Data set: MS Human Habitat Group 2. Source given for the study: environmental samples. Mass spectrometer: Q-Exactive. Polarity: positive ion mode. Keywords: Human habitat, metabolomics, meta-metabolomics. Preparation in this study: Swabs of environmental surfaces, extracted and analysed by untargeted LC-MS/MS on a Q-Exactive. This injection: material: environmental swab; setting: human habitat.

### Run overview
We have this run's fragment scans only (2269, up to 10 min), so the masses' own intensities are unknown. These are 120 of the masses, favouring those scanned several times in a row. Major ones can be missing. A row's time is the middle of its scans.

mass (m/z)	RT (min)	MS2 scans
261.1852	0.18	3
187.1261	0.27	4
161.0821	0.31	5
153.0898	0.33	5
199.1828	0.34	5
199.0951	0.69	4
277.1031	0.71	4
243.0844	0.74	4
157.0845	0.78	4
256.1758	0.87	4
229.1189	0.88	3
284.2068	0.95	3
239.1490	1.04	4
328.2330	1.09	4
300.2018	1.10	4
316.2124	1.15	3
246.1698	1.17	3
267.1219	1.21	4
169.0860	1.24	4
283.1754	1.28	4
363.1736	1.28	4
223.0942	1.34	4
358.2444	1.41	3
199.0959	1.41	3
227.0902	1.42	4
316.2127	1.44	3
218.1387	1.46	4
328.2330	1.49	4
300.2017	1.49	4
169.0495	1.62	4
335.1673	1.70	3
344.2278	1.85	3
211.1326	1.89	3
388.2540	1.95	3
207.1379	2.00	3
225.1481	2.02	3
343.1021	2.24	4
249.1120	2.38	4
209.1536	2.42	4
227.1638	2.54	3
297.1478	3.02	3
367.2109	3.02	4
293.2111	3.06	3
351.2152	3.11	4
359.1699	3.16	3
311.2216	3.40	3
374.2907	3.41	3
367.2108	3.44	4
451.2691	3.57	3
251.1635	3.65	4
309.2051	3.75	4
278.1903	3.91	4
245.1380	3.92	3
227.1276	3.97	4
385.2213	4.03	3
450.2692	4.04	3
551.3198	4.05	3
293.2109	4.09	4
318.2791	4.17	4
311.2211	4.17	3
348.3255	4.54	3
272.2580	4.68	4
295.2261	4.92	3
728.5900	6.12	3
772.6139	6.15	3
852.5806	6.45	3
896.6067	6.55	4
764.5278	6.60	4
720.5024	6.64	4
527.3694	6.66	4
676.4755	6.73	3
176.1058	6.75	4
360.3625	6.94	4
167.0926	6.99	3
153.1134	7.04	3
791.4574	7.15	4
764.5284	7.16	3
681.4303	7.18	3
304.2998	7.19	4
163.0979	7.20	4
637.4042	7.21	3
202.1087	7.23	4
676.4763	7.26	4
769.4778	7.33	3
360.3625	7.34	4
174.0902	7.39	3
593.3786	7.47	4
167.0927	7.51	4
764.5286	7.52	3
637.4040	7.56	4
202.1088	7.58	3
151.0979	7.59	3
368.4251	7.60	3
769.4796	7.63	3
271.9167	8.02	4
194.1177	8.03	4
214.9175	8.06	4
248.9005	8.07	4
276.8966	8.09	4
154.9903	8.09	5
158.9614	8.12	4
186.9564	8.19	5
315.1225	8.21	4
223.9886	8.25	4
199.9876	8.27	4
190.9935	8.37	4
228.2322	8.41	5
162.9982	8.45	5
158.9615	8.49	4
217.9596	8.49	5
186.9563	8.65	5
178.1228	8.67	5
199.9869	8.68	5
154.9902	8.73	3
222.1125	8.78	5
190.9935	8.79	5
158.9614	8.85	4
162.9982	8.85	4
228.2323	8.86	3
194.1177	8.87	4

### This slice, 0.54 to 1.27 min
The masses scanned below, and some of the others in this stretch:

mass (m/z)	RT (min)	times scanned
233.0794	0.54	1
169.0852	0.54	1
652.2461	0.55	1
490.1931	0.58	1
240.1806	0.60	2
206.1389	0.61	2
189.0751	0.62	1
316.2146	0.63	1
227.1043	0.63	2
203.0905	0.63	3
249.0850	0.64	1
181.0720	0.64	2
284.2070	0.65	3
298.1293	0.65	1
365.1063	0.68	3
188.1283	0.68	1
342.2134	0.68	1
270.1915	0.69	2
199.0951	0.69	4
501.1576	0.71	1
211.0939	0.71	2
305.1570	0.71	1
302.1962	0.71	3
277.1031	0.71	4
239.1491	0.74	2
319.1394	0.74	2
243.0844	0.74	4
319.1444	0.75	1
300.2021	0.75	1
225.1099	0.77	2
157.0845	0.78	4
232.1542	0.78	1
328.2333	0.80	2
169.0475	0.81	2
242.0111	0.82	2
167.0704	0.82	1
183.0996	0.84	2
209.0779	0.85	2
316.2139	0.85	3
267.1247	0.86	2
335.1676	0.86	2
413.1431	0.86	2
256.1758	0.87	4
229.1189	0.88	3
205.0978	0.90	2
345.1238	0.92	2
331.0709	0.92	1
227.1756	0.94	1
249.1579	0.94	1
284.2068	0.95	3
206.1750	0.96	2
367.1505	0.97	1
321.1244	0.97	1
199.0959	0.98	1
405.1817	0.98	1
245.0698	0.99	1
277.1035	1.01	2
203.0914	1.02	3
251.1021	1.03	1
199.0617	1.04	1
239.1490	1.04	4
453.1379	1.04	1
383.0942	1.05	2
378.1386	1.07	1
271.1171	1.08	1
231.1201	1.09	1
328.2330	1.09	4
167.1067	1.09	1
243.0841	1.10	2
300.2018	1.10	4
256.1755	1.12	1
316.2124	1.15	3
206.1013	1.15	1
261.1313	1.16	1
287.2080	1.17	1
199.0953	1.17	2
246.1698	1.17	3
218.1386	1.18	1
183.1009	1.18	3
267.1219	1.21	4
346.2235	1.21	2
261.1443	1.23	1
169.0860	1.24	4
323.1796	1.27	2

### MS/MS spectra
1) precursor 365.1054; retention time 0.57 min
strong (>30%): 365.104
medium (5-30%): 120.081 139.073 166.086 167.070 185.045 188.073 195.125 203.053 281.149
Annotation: Losses from the precursor: C6H10O5 to 203.053. Low-mass fragments fit 120.081 C8H10N+. No formula scored well. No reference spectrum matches.

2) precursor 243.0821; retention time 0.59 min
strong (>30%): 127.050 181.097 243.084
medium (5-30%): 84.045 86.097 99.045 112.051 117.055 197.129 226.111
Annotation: Low-mass fragments fit 117.055 C5H9O3+, 99.045 C5H7O2+, 86.097 C5H12N+, 84.045 C4H6NO+. No formula scored well. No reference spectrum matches.

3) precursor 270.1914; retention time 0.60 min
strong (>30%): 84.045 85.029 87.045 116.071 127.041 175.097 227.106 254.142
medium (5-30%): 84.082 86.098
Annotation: Ion formula probably C11H28NO6+. This scan alone may not settle the call.

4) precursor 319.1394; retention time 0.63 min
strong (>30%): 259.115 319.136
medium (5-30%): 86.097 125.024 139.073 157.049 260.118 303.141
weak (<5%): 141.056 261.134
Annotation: Low-mass fragments fit 125.024 C6H5O3+, 86.097 C5H12N+. No formula scored well. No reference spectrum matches.

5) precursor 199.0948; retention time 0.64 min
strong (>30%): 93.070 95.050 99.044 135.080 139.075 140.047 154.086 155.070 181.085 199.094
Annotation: Losses from the precursor: H2O to 181.085. No formula scored well. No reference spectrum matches.

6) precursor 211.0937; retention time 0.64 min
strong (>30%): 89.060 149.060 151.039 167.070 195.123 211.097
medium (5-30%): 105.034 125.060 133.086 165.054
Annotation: Low-mass fragments fit 89.060 C4H9O2+. No formula scored well. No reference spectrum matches.

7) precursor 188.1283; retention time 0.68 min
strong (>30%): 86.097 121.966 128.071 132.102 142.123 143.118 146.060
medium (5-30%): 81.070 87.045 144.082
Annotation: Likely formula C9H17NO3 ([M+H]+, ion C9H18NO3+). Likely class: Carboxylic acids and derivatives.
Peak formulas, by exact mass:
142.123 C8H16NO+ (CH2O2 lost)
132.102 C6H14NO2+ (C3H4O lost)
128.071 C6H10NO2+ (C3H8O lost)
87.045 C4H7O2+
86.097 C5H12N+
81.070 C6H9+
Structure candidates for C9H17NO3 [M+H]+, most likely first:
4-methyl-2-(propanoylamino)pentanoic acid, CCC(=O)NC(CC(C)C)C(=O)O (0.14)
2-(propanoylamino)hexanoic acid, CCCCC(NC(=O)CC)C(=O)O (0.03)
none of these (0.83)

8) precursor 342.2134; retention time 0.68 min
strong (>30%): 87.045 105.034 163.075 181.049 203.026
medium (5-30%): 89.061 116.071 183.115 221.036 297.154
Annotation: Low-mass fragments fit 116.071 C5H10NO2+, 87.045 C4H7O2+. No formula scored well. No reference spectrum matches.

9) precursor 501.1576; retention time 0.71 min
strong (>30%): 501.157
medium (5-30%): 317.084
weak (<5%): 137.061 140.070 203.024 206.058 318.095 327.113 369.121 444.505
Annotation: Likely formula C20H30O13 ([M+Na]+, ion C20H30NaO13+). This scan alone may not settle the call.
Peak formulas, by exact mass:
501.157 C20H30NaO13+ precursor
317.084 C11H18NaO9+
206.058 C11H10O4+•
137.061 C8H9O2+

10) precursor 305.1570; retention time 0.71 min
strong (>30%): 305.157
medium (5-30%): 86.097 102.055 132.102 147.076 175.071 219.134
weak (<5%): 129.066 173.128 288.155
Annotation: Low-mass fragments fit 147.076 C5H11N2O3+, 129.066 C5H9N2O2+, 102.055 C4H8NO2+, 86.097 C5H12N+. Ranked ion formulas (unconfirmed): C10H21N6O5+ 0.13. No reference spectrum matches.

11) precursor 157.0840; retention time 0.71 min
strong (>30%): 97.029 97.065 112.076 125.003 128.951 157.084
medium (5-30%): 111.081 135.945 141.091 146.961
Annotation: Ion formula probably C6H14NaO3+. This spectrum alone may not be enough to confirm it. Much of the strong signal is not assigned to this ion.

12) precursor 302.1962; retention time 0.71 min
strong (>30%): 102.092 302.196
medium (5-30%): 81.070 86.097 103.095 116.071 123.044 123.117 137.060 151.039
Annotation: Tentatively CC1(C)CC(OC(=O)CCC(=O)O)CC(C)(C)N1CCO (C15H27NO5, [M+H]+).
Peak formulas, by exact mass:
302.196 C15H28NO5+ precursor
151.039 C8H7O3+
137.060 C8H9O2+
123.117 C9H15+
123.044 C7H7O2+
116.071 C5H10NO2+
102.092 C5H12NO+
86.097 C5H12N+
81.070 C6H9+
Structure candidates for C15H27NO5 [M+H]+, most likely first:
CC1(C)CC(OC(=O)CCC(=O)O)CC(C)(C)N1CCO (0.70)
none of these (0.30)

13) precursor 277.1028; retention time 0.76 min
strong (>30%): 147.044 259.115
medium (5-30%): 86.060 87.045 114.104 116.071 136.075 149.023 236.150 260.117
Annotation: Low-mass fragments fit 116.071 C5H10NO2+, 87.045 C4H7O2+, 86.060 C4H8NO+. No formula scored well. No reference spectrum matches.

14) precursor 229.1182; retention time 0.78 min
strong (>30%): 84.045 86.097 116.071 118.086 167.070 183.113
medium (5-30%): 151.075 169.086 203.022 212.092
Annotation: Tentatively Pyroglutamylvaline, CC(C)C(NC(=O)C1CCC(=O)N1)C(=O)O or a related isomer (C10H16N2O4, [M+H]+). Likely class: Carboxylic acids and derivatives.
Peak formulas, by exact mass:
212.092 C10H14NO4+ (NH3 lost)
183.113 C9H15N2O2+ (CH2O2 lost)
169.086 C9H13O3+ (CH4N2O lost)
167.070 C9H11O3+ (CH6N2O lost)
151.075 C9H11O2+ (CH6N2O2 lost)
118.086 C5H12NO2+
116.071 C5H10NO2+
86.097 C5H12N+
84.045 C4H6NO+

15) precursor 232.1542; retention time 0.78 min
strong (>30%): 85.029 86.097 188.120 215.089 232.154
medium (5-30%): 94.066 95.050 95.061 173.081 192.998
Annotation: Ion formula probably C11H22NO4+.

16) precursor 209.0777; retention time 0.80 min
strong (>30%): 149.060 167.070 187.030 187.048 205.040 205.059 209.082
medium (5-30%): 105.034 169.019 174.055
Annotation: No formula scored well. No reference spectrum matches.

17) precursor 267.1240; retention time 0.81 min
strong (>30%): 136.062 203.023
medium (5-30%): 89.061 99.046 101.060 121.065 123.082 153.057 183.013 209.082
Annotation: Low-mass fragments fit 101.060 C5H9O2+. No formula scored well. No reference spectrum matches.

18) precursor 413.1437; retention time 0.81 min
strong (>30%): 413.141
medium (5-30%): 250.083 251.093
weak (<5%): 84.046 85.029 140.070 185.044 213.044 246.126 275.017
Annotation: Ion formula probably C17H26NaO10+. This scan alone may not settle the call.

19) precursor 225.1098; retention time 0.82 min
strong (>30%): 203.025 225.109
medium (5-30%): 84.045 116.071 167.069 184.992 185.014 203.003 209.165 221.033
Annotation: Likely formula C10H18O4 ([M+Na]+, ion C10H18NaO4+). Much of the strong signal is not assigned to this ion.

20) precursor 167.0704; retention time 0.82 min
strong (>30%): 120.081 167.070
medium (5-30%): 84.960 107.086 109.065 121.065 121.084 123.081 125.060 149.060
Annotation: Losses from the precursor: H2O to 149.060, C2H2O to 125.060, CO2 to 123.081, CH2O2 to 121.065. Low-mass fragments fit 125.060 C7H9O2+, 123.081 C8H11O+, 121.065 C8H9O+, 109.065 C7H9O+, 107.086 C8H11+. No formula scored well. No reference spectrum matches.

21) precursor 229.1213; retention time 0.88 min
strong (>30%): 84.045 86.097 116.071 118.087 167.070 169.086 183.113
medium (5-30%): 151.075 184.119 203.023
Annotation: Losses from the precursor: C6H6 to 151.075. Low-mass fragments fit 86.097 C5H12N+. No formula scored well. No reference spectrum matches.

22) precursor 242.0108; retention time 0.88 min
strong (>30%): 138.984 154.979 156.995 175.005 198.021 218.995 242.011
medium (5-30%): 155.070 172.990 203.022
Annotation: Probably not a sample metabolite as such: iron adduct ion, FeC8H12NO4+.

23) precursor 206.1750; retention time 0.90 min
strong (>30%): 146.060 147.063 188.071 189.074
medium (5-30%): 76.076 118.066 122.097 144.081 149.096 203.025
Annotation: Ion formula probably C10H24NO3+. This scan alone may not settle the call. Much of the strong signal is not assigned to this ion.

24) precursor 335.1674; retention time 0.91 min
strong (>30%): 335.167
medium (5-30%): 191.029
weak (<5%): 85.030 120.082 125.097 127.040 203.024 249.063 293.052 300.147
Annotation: Low-mass fragments fit 127.040 C6H7O3+, 125.097 C8H13O+, 120.082 C8H10N+. No formula scored well. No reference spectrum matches.

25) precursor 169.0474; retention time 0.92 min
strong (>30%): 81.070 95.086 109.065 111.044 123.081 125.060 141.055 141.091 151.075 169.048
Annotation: Ion formula probably C6H10NaO4+. This scan alone may not settle the call. Much of the strong signal is not assigned to this ion.

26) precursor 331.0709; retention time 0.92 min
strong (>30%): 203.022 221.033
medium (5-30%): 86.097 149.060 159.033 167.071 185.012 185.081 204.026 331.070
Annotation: Losses from the precursor: C6H10O4 to 185.012. Low-mass fragments fit 86.097 C5H12N+. Ranked ion formulas (unconfirmed): C11H15N4O6S+ 0.33. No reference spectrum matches.

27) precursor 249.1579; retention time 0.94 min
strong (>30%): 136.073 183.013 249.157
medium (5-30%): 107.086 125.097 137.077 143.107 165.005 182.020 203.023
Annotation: Ion formula probably C12H22N2NaO2+. This ion alone may not settle the call.
Peak formulas, by exact mass:
249.157 C12H22N2NaO2+ precursor
143.107 C8H15O2+
136.073 C6H11NNaO+
125.097 C8H13O+
107.086 C8H11+

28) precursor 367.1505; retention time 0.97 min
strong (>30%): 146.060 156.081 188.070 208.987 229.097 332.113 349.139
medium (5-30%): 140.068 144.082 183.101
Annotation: Likely formula C17H22N2O7 ([M+H]+, ion C17H23N2O7+).
Peak formulas, by exact mass:
349.139 C17H21N2O6+ (H2O lost)
332.113 C17H18NO6+ (H2O + NH3 lost)
229.097 C13H13N2O2+
188.070 C11H10NO2+
183.101 C10H15O3+
156.081 C11H10N+
146.060 C9H8NO+
Structure candidates for C17H22N2O7 [M+H]+, most likely first:
1-beta-D-Glucopyranosyl-L-tryptophan, NC(Cc1cn(C2OC(CO)C(O)C(O)C2O)c2ccccc12)C(=O)O (0.16)
none of these (0.84)

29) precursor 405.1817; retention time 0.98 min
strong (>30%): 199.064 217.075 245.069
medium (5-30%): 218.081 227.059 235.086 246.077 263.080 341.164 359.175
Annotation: Ranked ion formulas (unconfirmed): C21H26FN2O5+ 0.56. Top candidate: [M+H]+ of C21H25FN2O5. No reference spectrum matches.

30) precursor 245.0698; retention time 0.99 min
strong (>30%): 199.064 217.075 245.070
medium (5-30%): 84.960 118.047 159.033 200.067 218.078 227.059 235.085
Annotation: Likely metal adduct ion.

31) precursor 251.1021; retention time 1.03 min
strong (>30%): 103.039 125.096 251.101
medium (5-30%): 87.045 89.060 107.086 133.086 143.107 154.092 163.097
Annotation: Ranked ion formulas (unconfirmed): C12H15N2O4+ 0.55. Top candidate: [M+H]+ of C12H14N2O4. Under C12H15N2O4+: assigned product ions: 125.096 C8H13O+, 107.086 C8H11+, 103.039 C4H7O3+, 89.060 C4H9O2+, 87.045 C4H7O2+. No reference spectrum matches.

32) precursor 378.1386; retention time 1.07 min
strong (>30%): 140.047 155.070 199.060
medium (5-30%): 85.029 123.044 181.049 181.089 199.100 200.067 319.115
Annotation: Glucosyringic acid, COc1cc(C(=O)O)cc(OC)c1OC1OC(CO)C(O)C(O)C1O or a close isomer (C15H20O10, [M+NH4]+). Likely class: Tannins.
Peak formulas, by exact mass:
199.060 C9H11O5+
181.089 C13H11N+•
181.049 C9H9O4+
155.070 C8H11O3+
140.047 C7H8O3+•
123.044 C7H7O2+
85.029 C4H5O2+
Structure candidates for C15H20O10 [M+NH4]+, most likely first:
Glucosyringic acid, COc1cc(C(=O)O)cc(OC)c1OC1OC(CO)C(O)C(O)C1O (0.40)
Benzoic acid + 1O, 2MeO, O-Hex, COc1cc(C(=O)OC2OC(CO)C(O)C(O)C2O)cc(OC)c1O (0.12)
none of these (0.48)

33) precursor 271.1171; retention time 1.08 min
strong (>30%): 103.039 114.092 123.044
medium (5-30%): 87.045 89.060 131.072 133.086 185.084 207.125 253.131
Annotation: Low-mass fragments fit 123.044 C7H7O2+, 114.092 C6H12NO+, 103.039 C4H7O3+, 89.060 C4H9O2+. No formula scored well. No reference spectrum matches.

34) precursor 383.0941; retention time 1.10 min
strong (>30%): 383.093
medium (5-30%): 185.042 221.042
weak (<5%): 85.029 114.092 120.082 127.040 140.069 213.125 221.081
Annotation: Appears at about the same time as scan 32, and together they fit one molecule, C15H20O10, as [M+NH4]+ there and [M+Na]+ here. Without that clue: Losses from the precursor: C6H10O5 to 221.042. Low-mass fragments fit 127.040 C6H7O3+, 114.092 C6H12NO+, 85.029 C4H5O2+. No formula scored well. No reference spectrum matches.

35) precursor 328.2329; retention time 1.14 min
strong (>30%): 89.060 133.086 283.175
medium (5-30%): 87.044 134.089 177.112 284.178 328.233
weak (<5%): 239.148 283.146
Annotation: Tentatively CCOCCOCCOCCOCCOCCOCCO (C14H30O7, [M+NH4]+). Likely class: Organooxygen compounds.
Peak formulas, by exact mass:
328.233 C14H34NO7+ precursor
283.175 C12H27O7+ (C2H7N lost)
239.148 C10H23O6+ (C4H11NO lost)
177.112 C8H17O4+
89.060 C4H9O2+
87.044 C4H7O2+
Structure candidates for C14H30O7 [M+NH4]+, most likely first:
CCOCCOCCOCCOCCOCCOCCO (0.62)
none of these (0.38)

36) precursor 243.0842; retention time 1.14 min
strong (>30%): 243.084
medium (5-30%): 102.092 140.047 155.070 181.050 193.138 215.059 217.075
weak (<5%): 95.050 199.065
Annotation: No formula scored well. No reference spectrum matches.

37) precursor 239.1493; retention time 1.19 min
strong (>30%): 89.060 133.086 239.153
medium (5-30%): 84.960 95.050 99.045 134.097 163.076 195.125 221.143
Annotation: Ion formula probably C10H23O6+. May be an in-source fragment.
Peak formulas, by exact mass:
99.045 C5H7O2+
95.050 C6H7O+
89.060 C4H9O2+

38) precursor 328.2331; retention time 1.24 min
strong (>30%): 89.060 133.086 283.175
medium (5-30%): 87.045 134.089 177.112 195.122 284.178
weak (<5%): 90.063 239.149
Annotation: Tentatively CCOCCOCCOCCOCCOCCOCCO (C14H30O7, [M+NH4]+). Likely class: Organooxygen compounds.
Peak formulas, by exact mass:
283.175 C12H27O7+ (C2H7N lost)
239.149 C10H23O6+ (C4H11NO lost)
195.122 C8H19O5+
177.112 C8H17O4+
89.060 C4H9O2+
87.045 C4H7O2+
Structure candidates for C14H30O7 [M+NH4]+, most likely first:
CCOCCOCCOCCOCCOCCOCCO (0.62)
none of these (0.38)

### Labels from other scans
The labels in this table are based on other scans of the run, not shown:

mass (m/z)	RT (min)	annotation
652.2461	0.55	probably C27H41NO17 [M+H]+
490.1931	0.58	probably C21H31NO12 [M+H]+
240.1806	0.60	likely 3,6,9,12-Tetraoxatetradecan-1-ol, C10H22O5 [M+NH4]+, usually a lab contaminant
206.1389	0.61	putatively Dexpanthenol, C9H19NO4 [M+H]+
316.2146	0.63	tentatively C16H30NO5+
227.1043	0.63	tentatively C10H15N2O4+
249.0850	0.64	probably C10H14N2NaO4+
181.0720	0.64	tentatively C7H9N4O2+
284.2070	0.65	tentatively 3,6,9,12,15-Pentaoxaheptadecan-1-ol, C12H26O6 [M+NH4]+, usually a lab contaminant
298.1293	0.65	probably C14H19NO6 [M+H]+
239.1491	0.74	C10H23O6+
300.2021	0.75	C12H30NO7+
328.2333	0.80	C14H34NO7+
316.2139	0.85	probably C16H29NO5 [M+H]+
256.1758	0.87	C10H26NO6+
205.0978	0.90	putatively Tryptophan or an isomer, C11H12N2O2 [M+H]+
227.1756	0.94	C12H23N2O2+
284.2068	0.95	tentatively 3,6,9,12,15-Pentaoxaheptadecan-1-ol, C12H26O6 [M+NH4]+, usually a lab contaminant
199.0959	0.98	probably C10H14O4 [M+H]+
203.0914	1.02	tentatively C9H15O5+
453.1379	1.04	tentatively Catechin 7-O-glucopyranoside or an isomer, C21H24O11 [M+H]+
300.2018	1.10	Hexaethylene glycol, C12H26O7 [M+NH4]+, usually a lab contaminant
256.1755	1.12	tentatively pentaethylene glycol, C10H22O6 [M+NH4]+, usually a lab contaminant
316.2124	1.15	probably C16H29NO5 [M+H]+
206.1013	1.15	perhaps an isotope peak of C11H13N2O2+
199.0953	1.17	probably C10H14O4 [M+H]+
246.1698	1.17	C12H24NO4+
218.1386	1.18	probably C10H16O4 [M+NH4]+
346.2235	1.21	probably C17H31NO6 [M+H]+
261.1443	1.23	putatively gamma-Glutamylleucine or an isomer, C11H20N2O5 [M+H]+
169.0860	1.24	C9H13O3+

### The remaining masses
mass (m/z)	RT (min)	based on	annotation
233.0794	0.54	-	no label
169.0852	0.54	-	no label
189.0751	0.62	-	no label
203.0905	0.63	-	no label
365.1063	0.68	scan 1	no label
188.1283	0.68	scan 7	probably C9H17NO3 [M+H]+
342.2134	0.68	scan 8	no label
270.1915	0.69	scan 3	tentatively C11H28NO6+
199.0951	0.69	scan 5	no label
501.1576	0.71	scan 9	probably C20H30O13 [M+Na]+
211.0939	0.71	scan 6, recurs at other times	no label (perhaps background, or a peak's tail)
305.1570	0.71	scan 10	no label
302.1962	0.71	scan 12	tentatively CC1(C)CC(OC(=O)CCC(=O)O)CC(C)(C)N1CCO, C15H27NO5 [M+H]+, usually a lab contaminant
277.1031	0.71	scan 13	no label
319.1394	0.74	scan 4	no label
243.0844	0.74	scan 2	no label
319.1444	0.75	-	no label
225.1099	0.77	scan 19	probably C10H18O4 [M+Na]+ (the spectrum may be mixed)
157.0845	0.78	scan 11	tentatively C6H14NaO3+ (the spectrum may be mixed)
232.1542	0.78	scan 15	tentatively C11H22NO4+
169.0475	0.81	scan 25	tentatively C6H10NaO4+ (the spectrum may be mixed)
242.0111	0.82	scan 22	probably an iron adduct ion
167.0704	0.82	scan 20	no label
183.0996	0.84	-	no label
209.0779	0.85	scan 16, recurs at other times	no label (perhaps background, or a peak's tail)
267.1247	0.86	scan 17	no label
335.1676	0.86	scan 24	no label
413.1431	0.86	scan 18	tentatively C17H26NaO10+
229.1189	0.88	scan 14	tentatively Pyroglutamylvaline or an isomer, C10H16N2O4 [M+H]+
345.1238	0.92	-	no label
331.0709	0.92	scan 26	no label
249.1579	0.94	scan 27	tentatively C12H22N2NaO2+
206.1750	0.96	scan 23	tentatively C10H24NO3+ (the spectrum may be mixed)
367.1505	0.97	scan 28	probably C17H22N2O7 [M+H]+
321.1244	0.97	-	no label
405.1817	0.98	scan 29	no label
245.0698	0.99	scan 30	probably a metal adduct ion
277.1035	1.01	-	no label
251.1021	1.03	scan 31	no label
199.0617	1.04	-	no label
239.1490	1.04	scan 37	tentatively C10H23O6+, in a PEG-type series, so probably a contaminant
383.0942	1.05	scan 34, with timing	probably [M+Na]+ of the molecule that gives 378.1386 (Glucosyringic acid or an isomer)
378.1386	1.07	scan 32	Glucosyringic acid or an isomer, C15H20O10 [M+NH4]+
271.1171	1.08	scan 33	no label
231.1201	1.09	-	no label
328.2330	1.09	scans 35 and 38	tentatively CCOCCOCCOCCOCCOCCOCCO, C14H30O7 [M+NH4]+, usually a lab contaminant
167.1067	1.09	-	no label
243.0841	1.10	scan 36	no label
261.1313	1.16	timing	probably [M+Na]+ of the molecule that gives 256.1755 (tentatively pentaethylene glycol), usually a lab contaminant
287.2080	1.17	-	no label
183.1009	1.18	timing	probably [M+H-H2O]+ of the molecule that gives 218.1386 (C10H16O4)
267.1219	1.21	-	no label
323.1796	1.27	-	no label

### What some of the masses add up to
- At 1.07 min, 2 masses probably come from one molecule, Glucosyringic acid or an isomer (C15H20O10): 378.1386 [M+NH4]+ and 383.0942 [M+Na]+.
- At 1.12 min, 2 masses probably come from one molecule, tentatively pentaethylene glycol (C10H22O6), usually a lab contaminant: 256.1755 [M+NH4]+ and 261.1313 [M+Na]+.
- At 1.18 min, 2 masses probably come from one molecule, C10H16O4: 218.1386 [M+NH4]+ and 183.1009 [M+H-H2O]+.